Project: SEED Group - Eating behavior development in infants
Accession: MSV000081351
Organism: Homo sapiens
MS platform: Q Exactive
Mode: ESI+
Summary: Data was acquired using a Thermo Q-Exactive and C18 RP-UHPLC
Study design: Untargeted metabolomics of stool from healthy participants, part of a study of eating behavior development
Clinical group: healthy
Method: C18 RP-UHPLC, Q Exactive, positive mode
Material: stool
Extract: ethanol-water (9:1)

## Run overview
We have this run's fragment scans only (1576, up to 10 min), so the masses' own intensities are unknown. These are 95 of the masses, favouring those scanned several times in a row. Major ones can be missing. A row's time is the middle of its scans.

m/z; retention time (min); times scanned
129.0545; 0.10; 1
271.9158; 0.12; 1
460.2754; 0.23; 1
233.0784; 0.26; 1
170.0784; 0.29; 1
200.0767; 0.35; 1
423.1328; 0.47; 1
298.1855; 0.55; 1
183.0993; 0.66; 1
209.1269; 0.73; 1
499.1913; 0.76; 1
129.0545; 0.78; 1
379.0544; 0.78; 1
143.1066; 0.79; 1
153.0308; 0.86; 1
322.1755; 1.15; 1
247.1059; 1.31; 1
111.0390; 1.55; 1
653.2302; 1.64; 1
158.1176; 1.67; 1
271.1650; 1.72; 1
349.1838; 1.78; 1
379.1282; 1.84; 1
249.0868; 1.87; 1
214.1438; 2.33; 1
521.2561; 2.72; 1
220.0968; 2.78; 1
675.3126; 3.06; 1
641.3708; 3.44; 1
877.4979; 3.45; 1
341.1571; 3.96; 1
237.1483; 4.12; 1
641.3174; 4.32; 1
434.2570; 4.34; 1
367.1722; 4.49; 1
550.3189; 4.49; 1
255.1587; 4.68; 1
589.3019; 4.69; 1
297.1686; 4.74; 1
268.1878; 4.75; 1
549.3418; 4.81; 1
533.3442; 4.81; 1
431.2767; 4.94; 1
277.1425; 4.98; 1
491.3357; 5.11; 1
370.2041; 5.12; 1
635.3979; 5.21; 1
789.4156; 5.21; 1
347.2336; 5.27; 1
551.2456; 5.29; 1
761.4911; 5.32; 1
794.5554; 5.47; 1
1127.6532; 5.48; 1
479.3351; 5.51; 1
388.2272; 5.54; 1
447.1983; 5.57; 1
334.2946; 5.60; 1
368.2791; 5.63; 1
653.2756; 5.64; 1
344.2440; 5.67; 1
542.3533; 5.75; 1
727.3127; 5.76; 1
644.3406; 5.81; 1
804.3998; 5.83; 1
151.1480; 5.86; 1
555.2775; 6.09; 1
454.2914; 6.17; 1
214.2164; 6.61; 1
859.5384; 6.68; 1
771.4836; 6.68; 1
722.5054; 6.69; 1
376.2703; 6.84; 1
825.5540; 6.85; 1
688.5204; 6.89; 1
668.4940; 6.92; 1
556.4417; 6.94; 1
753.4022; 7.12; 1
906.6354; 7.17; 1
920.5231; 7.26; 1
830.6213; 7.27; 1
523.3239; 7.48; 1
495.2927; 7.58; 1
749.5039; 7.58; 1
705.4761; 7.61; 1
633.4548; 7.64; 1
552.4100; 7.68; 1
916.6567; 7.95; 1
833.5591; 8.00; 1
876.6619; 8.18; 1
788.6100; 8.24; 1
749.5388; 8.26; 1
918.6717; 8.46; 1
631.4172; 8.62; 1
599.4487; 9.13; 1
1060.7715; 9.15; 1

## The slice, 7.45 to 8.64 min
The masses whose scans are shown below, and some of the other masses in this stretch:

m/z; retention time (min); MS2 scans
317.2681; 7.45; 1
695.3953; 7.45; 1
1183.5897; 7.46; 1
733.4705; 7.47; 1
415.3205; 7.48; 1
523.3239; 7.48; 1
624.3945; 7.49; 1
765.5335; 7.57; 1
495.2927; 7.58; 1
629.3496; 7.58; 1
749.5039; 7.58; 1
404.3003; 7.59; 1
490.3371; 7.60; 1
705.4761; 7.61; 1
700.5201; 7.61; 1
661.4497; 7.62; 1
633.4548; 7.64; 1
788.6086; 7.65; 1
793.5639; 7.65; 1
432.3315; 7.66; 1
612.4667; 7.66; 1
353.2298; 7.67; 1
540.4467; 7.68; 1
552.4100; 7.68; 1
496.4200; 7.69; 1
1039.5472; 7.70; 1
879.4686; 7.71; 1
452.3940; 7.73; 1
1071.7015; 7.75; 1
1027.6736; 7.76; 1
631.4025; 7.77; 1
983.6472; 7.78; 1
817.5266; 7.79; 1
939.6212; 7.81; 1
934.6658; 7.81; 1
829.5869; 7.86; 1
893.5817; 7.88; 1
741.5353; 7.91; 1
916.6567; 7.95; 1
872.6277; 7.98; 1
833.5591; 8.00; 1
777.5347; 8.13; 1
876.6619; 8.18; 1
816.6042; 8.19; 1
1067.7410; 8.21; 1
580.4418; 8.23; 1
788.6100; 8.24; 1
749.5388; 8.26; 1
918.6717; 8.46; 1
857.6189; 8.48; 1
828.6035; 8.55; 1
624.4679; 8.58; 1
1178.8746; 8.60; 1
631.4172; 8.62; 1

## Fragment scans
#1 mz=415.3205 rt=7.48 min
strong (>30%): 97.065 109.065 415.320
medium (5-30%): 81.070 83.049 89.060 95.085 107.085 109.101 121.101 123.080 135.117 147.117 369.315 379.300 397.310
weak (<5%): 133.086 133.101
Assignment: Tentatively Delta4-dafachronate, CC(CCCC(C)C1CCC2C3CCC4=CC(=O)CCC4(C)C3CCC12C)C(=O)O or a related isomer (C27H42O3, [M+H]+). Confidence 0.51.
Fragment ions:
  81.070 C6H9+
  83.049 C5H7O+
  95.085 C7H11+
  97.065 C6H9O+
  107.085 C8H11+
  109.065 C7H9O+
  109.101 C8H13+
  121.101 C9H13+
  123.080 C8H11O+
  135.117 C10H15+
  147.117 C11H15+
  369.315 C26H41O+
  379.300 C27H39O+
  397.310 C27H41O2+
  415.320 precursor
Chance of each structure for C27H42O3 [M+H]+:
  Delta4-dafachronate, CC(CCCC(C)C1CCC2C3CCC4=CC(=O)CCC4(C)C3CCC12C)C(=O)O (32%)
  CC(C)CCCC(C(=O)O)C1CCC2C3CCC4=CC(=O)CCC4(C)C3CCC12C (in silico) (5%)
  none of these (63%)

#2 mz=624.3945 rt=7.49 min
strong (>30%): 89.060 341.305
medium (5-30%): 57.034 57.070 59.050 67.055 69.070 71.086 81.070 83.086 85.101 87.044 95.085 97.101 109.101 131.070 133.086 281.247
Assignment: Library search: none. Candidate ion formulas, none certain: C30H58NO12+ 0.58. Assuming C30H58NO12+: assigned ions: 341.305 C21H41O3+, 281.247 C18H33O2+, 131.070 C6H11O3+, 109.101 C8H13+, 97.101 C7H13+, 95.085 C7H11+, 89.060 C4H9O2+, 87.044 C4H7O2+, 85.101 C6H13+, 83.086 C6H11+, 81.070 C6H9+, 71.086 C5H11+, 69.070 C5H9+, 67.055 C5H7+, 59.050 C3H7O+, 57.070 C4H9+, 57.034 C3H5O+.

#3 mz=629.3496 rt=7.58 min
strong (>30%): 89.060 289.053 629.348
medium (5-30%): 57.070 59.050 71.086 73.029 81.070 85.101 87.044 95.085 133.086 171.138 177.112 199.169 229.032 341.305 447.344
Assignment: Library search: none. Candidate ion formulas, none certain: C30H54NaO12+ 0.12. Small ions: 95.085 C7H11+, 89.060 C4H9O2+, 87.044 C4H7O2+, 85.101 C6H13+, 81.070 C6H9+, 73.029 C3H5O2+, 71.086 C5H11+, 59.050 C3H7O+, 57.070 C4H9+. Often a marker: 89.060 (polyethylene glycol unit); isomers are possible.

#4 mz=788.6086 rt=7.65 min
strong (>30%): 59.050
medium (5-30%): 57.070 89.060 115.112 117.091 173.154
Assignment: Likely formula C40H82O13 ([M+NH4]+, ion C40H86NO13+). Confidence 0.86. Likely class: Organooxygen compounds.
Fragment ions:
  57.070 C4H9+
  59.050 C3H7O+
  89.060 C4H9O2+
  115.112 C7H15O+
  117.091 C6H13O2+
  173.154 C10H21O2+
Chance of each structure for C40H82O13 [M+NH4]+:
  CCCCOCC(C)OCC(C)OCC(C)OCC(C)OCC(C)OCC(C)OCC(C)OCC(C)OCC(C)OCC(C)OCC(C)OCC(C)O (40%)
  CCCCOC(C)COC(C)COC(C)COC(C)COC(C)COC(C)COC(C)COC(C)COC(C)COC(C)COC(C)COC(C)CO (26%)
  none of these (34%)

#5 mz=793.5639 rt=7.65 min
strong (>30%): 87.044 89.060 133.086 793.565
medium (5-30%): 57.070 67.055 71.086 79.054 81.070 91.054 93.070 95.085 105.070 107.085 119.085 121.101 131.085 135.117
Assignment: Comes out with scan 4, and the two masses fit one molecule, C40H82O13, as [M+NH4]+ there and [M+Na]+ here. The ion is then C40H82NaO13+.
Fragment ions:
  57.070 C4H9+
  67.055 C5H7+
  71.086 C5H11+
  79.054 C6H7+
  81.070 C6H9+
  87.044 C4H7O2+
  89.060 C4H9O2+
  91.054 C7H7+
  93.070 C7H9+
  95.085 C7H11+
  105.070 C8H9+
  107.085 C8H11+
  119.085 C9H11+
  121.101 C9H13+
  131.085 C10H11+
  135.117 C10H15+
  793.565 precursor

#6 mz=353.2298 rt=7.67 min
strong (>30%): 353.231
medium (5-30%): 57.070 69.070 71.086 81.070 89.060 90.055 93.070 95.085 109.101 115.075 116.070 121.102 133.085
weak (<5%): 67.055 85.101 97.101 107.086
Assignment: Ion formula probably C18H34NaO5+. Another ion of the same compound would help confirm this. Confidence 0.62.
Fragment ions:
  57.070 C4H9+
  67.055 C5H7+
  69.070 C5H9+
  71.086 C5H11+
  81.070 C6H9+
  85.101 C6H13+
  93.070 C7H9+
  95.085 C7H11+
  97.101 C7H13+
  107.086 C8H11+
  109.101 C8H13+
  115.075 C6H11O2+
  121.102 C9H13+
  353.231 precursor

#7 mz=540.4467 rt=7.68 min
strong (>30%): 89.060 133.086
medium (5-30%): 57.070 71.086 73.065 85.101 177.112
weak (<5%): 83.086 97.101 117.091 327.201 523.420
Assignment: Tentatively CCCCCCCCCCCCCCOCCOCCOCCOCCOCCOCCOCCO or a related isomer (C28H58O8, [M+NH4]+). Confidence 0.61. Likely class: Organooxygen compounds.
Fragment ions:
  57.070 C4H9+
  71.086 C5H11+
  73.065 C4H9O+
  83.086 C6H11+
  85.101 C6H13+
  97.101 C7H13+
  117.091 C6H13O2+
  327.201 C14H31O8+
  523.420 C28H59O8+

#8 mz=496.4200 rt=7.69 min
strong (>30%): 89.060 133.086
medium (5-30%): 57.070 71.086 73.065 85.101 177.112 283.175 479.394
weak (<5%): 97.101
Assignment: Tentatively 3,6,9,12,15,18-Hexaoxadotriacontan-1-ol, CCCCCCCCCCCCCCOCCOCCOCCOCCOCCOCCO or a related isomer (C26H54O7, [M+NH4]+). Confidence 0.58. Likely class: Organooxygen compounds.
Fragment ions:
  57.070 C4H9+
  71.086 C5H11+
  73.065 C4H9O+
  85.101 C6H13+
  97.101 C7H13+
  283.175 C12H27O7+
  479.394 C26H55O7+

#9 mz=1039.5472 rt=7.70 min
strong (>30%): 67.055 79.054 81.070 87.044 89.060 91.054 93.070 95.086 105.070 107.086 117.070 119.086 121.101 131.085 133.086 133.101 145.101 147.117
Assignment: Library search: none. No formula scored well. Small ions: 147.117 C11H15+, 145.101 C11H13+, 131.085 C10H11+, 121.101 C9H13+, 119.086 C9H11+, 117.070 C9H9+, 107.086 C8H11+, 105.070 C8H9+, 95.086 C7H11+, 93.070 C7H9+, 91.054 C7H7+, 89.060 C4H9O2+, 87.044 C4H7O2+, 81.070 C6H9+, 79.054 C6H7+, 67.055 C5H7+. Often a marker: 91.054 (benzyl or tropylium), 89.060 (polyethylene glycol unit); isomers are possible.

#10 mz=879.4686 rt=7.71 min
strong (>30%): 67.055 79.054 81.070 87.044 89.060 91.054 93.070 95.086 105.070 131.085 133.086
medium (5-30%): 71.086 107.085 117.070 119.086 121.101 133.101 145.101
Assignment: Ion formula probably C44H72NaO16+. Another ion of the same compound would help confirm this. Confidence 0.62.
Fragment ions:
  67.055 C5H7+
  71.086 C5H11+
  79.054 C6H7+
  81.070 C6H9+
  87.044 C4H7O2+
  89.060 C4H9O2+
  91.054 C7H7+
  93.070 C7H9+
  95.086 C7H11+
  105.070 C8H9+
  107.085 C8H11+
  117.070 C9H9+
  119.086 C9H11+
  121.101 C9H13+
  131.085 C10H11+
  145.101 C11H13+

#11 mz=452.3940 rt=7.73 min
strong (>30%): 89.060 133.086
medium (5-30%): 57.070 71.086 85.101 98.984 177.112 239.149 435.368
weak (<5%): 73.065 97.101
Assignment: Tentatively CCCCCCCCCCCCCCOCCOCCOCCOCCOCCO or a related isomer (C24H50O6, [M+NH4]+). Confidence 0.55.
Fragment ions:
  57.070 C4H9+
  71.086 C5H11+
  73.065 C4H9O+
  85.101 C6H13+
  97.101 C7H13+
  239.149 C10H23O6+
  435.368 C24H51O6+

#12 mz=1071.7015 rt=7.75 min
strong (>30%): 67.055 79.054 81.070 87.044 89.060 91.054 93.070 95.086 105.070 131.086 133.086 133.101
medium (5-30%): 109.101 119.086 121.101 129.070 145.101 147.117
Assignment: Likely formula C52H104O20 ([M+Na]+, ion C52H104NaO20+). Another ion of the same compound would help confirm this. Confidence 0.77.
Fragment ions:
  67.055 C5H7+
  79.054 C6H7+
  81.070 C6H9+
  87.044 C4H7O2+
  89.060 C4H9O2+
  91.054 C7H7+
  93.070 C7H9+
  95.086 C7H11+
  105.070 C8H9+
  109.101 C8H13+
  119.086 C9H11+
  121.101 C9H13+
  129.070 C10H9+
  131.086 C10H11+
  145.101 C11H13+
  147.117 C11H15+

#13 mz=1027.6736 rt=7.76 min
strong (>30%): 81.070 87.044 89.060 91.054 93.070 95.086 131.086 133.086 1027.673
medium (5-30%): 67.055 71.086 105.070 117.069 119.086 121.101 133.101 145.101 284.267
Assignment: Likely formula C50H100O19 ([M+Na]+, ion C50H100NaO19+). Another ion of the same compound would help confirm this. Confidence 0.84.
Fragment ions:
  67.055 C5H7+
  71.086 C5H11+
  81.070 C6H9+
  87.044 C4H7O2+
  89.060 C4H9O2+
  91.054 C7H7+
  93.070 C7H9+
  95.086 C7H11+
  105.070 C8H9+
  117.069 C9H9+
  119.086 C9H11+
  121.101 C9H13+
  131.086 C10H11+
  145.101 C11H13+
  1027.673 precursor

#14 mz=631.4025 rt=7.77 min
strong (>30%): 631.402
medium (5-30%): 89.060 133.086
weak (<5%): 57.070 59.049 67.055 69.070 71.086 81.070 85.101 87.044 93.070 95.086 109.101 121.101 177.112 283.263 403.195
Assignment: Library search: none. Candidate ion formulas, none certain: C33H59O11+ 0.23. Small ions: 121.101 C9H13+, 109.101 C8H13+, 95.086 C7H11+, 93.070 C7H9+, 89.060 C4H9O2+, 87.044 C4H7O2+, 85.101 C6H13+, 81.070 C6H9+, 71.086 C5H11+, 69.070 C5H9+, 67.055 C5H7+, 59.049 C3H7O+, 57.070 C4H9+. Often a marker: 89.060 (polyethylene glycol unit); isomers are possible.

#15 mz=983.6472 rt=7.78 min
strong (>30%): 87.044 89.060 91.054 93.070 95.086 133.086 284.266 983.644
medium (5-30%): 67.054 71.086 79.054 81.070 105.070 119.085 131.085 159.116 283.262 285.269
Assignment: Likely formula C48H96O18 ([M+Na]+, ion C48H96NaO18+). Another ion of the same compound would help confirm this. Confidence 0.86.
Fragment ions:
  67.054 C5H7+
  71.086 C5H11+
  79.054 C6H7+
  81.070 C6H9+
  87.044 C4H7O2+
  89.060 C4H9O2+
  91.054 C7H7+
  93.070 C7H9+
  95.086 C7H11+
  105.070 C8H9+
  119.085 C9H11+
  131.085 C10H11+
  159.116 C12H15+
  283.262 C18H35O2+
  983.644 precursor

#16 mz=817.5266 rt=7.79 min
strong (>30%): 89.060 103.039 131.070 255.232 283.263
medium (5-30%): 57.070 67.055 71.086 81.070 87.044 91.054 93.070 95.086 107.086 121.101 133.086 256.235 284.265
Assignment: Likely formula C41H78O14 ([M+Na]+, ion C41H78NaO14+). Another ion of the same compound would help confirm this. Confidence 0.83.
Fragment ions:
  57.070 C4H9+
  67.055 C5H7+
  71.086 C5H11+
  81.070 C6H9+
  87.044 C4H7O2+
  89.060 C4H9O2+
  91.054 C7H7+
  93.070 C7H9+
  95.086 C7H11+
  103.039 C4H7O3+
  107.086 C8H11+
  121.101 C9H13+
  131.070 C6H11O3+
  255.232 C16H31O2+
  283.263 C18H35O2+

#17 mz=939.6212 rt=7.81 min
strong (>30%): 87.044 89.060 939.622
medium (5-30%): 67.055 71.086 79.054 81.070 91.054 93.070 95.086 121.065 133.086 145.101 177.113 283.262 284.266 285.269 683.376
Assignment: Tentatively CCCCCCCCCCCCCCCC(=O)OCCOCCOCCOCCOCCOCCOCCOCCOCCOCCOCCOCCOCCOCCOCCO or a related isomer (C46H92O17, [M+Na]+). Another ion of the same compound would help confirm this. Confidence 0.66.
Fragment ions:
  67.055 C5H7+
  71.086 C5H11+
  79.054 C6H7+
  81.070 C6H9+
  87.044 C4H7O2+
  89.060 C4H9O2+
  91.054 C7H7+
  93.070 C7H9+
  95.086 C7H11+
  121.065 C8H9O+
  145.101 C11H13+
  177.113 C8H17O4+
  283.262 C18H35O2+
  939.622 precursor

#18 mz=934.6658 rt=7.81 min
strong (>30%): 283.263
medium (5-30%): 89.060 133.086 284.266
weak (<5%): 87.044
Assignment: Comes out with scan 17, and the two masses fit one molecule, C46H92O17, as [M+Na]+ there and [M+NH4]+ here. Likely CCCCCCCCCCCCCCCC(=O)OCCOCCOCCOCCOCCOCCOCCOCCOCCOCCOCCOCCOCCOCCOCCO or a close isomer (C46H92O17, [M+NH4]+). Confidence 0.71.
Fragment ions:
  87.044 C4H7O2+
  89.060 C4H9O2+
  283.263 C18H35O2+

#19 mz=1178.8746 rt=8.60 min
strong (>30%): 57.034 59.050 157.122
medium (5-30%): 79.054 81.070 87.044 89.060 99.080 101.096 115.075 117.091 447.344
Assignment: Ion formula probably C60H124NO20+. Another ion of the same compound would help confirm this. Confidence 0.68.
Fragment ions:
  57.034 C3H5O+
  59.050 C3H7O+
  79.054 C6H7+
  81.070 C6H9+
  87.044 C4H7O2+
  89.060 C4H9O2+
  99.080 C6H11O+
  101.096 C6H13O+
  115.075 C6H11O2+
  117.091 C6H13O2+
  157.122 C9H17O2+
  447.344 C28H47O4+

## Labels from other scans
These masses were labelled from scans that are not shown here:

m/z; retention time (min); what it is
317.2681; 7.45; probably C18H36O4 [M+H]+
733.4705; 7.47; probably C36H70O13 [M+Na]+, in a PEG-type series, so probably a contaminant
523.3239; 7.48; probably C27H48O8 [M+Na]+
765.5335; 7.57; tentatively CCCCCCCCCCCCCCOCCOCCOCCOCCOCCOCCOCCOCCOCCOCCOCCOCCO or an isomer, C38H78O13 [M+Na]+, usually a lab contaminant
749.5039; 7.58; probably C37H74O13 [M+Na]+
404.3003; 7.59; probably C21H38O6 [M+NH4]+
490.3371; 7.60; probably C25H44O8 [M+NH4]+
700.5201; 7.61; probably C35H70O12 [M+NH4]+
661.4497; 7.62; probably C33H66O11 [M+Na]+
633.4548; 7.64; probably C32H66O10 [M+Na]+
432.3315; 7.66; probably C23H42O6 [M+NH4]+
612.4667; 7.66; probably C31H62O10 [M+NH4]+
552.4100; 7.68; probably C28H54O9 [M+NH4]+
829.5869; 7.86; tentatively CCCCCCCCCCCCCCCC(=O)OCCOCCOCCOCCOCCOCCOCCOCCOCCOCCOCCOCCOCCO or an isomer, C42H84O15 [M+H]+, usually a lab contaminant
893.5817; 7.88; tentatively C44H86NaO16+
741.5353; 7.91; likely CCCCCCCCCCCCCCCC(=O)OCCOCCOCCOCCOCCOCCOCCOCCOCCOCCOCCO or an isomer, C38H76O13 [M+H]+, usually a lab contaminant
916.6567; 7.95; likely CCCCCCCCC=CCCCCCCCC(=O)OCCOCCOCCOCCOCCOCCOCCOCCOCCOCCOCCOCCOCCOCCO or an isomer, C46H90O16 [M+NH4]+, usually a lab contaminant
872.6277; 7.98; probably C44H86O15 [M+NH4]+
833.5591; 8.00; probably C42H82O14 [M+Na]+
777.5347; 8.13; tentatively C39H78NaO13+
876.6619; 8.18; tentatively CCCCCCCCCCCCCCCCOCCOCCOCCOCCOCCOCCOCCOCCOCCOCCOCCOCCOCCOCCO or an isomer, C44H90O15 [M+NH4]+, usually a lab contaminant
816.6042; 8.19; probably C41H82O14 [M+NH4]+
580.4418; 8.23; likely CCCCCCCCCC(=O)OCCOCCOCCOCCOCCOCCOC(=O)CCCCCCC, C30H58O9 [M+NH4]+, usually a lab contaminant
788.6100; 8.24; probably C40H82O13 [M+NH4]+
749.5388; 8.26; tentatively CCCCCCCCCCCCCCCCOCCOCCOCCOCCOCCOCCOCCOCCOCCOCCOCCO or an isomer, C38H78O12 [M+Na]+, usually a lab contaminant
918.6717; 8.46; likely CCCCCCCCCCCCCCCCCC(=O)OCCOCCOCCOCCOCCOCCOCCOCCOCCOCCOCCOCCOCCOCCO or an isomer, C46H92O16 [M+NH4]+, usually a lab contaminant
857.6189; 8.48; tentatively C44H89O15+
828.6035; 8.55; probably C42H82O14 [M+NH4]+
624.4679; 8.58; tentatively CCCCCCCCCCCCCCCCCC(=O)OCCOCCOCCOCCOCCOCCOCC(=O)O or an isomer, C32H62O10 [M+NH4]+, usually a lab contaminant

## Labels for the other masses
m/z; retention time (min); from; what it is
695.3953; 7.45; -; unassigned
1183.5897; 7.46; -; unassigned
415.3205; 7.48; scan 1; tentatively Delta4-dafachronate or an isomer, C27H42O3 [M+H]+
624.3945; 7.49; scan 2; unassigned
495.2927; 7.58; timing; probably [M+Na]+ of the molecule that gives 490.3371 (C25H44O8)
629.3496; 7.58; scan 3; unassigned
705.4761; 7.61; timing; probably [M+Na]+ of the molecule that gives 700.5201 (C35H70O12)
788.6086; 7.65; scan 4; probably C40H82O13 [M+NH4]+
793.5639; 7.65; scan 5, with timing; probably [M+Na]+ of the molecule that gives 788.6086 (C40H82O13)
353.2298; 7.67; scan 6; tentatively C18H34NaO5+
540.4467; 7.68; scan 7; tentatively CCCCCCCCCCCCCCOCCOCCOCCOCCOCCOCCOCCO or an isomer, C28H58O8 [M+NH4]+, usually a lab contaminant
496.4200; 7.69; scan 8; tentatively 3,6,9,12,15,18-Hexaoxadotriacontan-1-ol or an isomer, C26H54O7 [M+NH4]+, usually a lab contaminant
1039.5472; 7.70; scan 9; unassigned
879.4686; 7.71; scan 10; tentatively C44H72NaO16+
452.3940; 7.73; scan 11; tentatively CCCCCCCCCCCCCCOCCOCCOCCOCCOCCO or an isomer, C24H50O6 [M+NH4]+, usually a lab contaminant
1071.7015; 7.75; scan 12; probably C52H104O20 [M+Na]+, in a PEG-type series, so probably a contaminant
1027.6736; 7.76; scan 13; probably C50H100O19 [M+Na]+, in a PEG-type series, so probably a contaminant
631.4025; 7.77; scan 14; unassigned
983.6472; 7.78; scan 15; probably C48H96O18 [M+Na]+, in a PEG-type series, so probably a contaminant
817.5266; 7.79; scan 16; probably C41H78O14 [M+Na]+
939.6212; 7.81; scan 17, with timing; probably [M+Na]+ of the molecule that gives 934.6658 (C46H92O17), usually a lab contaminant
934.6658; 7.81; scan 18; likely CCCCCCCCCCCCCCCC(=O)OCCOCCOCCOCCOCCOCCOCCOCCOCCOCCOCCOCCOCCOCCOCCO or an isomer, C46H92O17 [M+NH4]+, usually a lab contaminant
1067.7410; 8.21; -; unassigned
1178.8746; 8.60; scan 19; tentatively C60H124NO20+
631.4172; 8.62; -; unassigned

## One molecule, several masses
- At 7.60 min, 2 masses probably come from one molecule, C25H44O8: 490.3371 [M+NH4]+ and 495.2927 [M+Na]+.
- At 7.61 min, 2 masses probably come from one molecule, C35H70O12: 700.5201 [M+NH4]+ and 705.4761 [M+Na]+.
- At 7.65 min, 2 masses probably come from one molecule, C40H82O13: 788.6086 [M+NH4]+ and 793.5639 [M+Na]+.
- At 7.81 min, 2 masses probably come from one molecule, likely CCCCCCCCCCCCCCCC(=O)OCCOCCOCCOCCOCCOCCOCCOCCOCCOCCOCCOCCOCCOCCOCCO or an isomer (C46H92O17), usually a lab contaminant: 934.6658 [M+NH4]+ and 939.6212 [M+Na]+.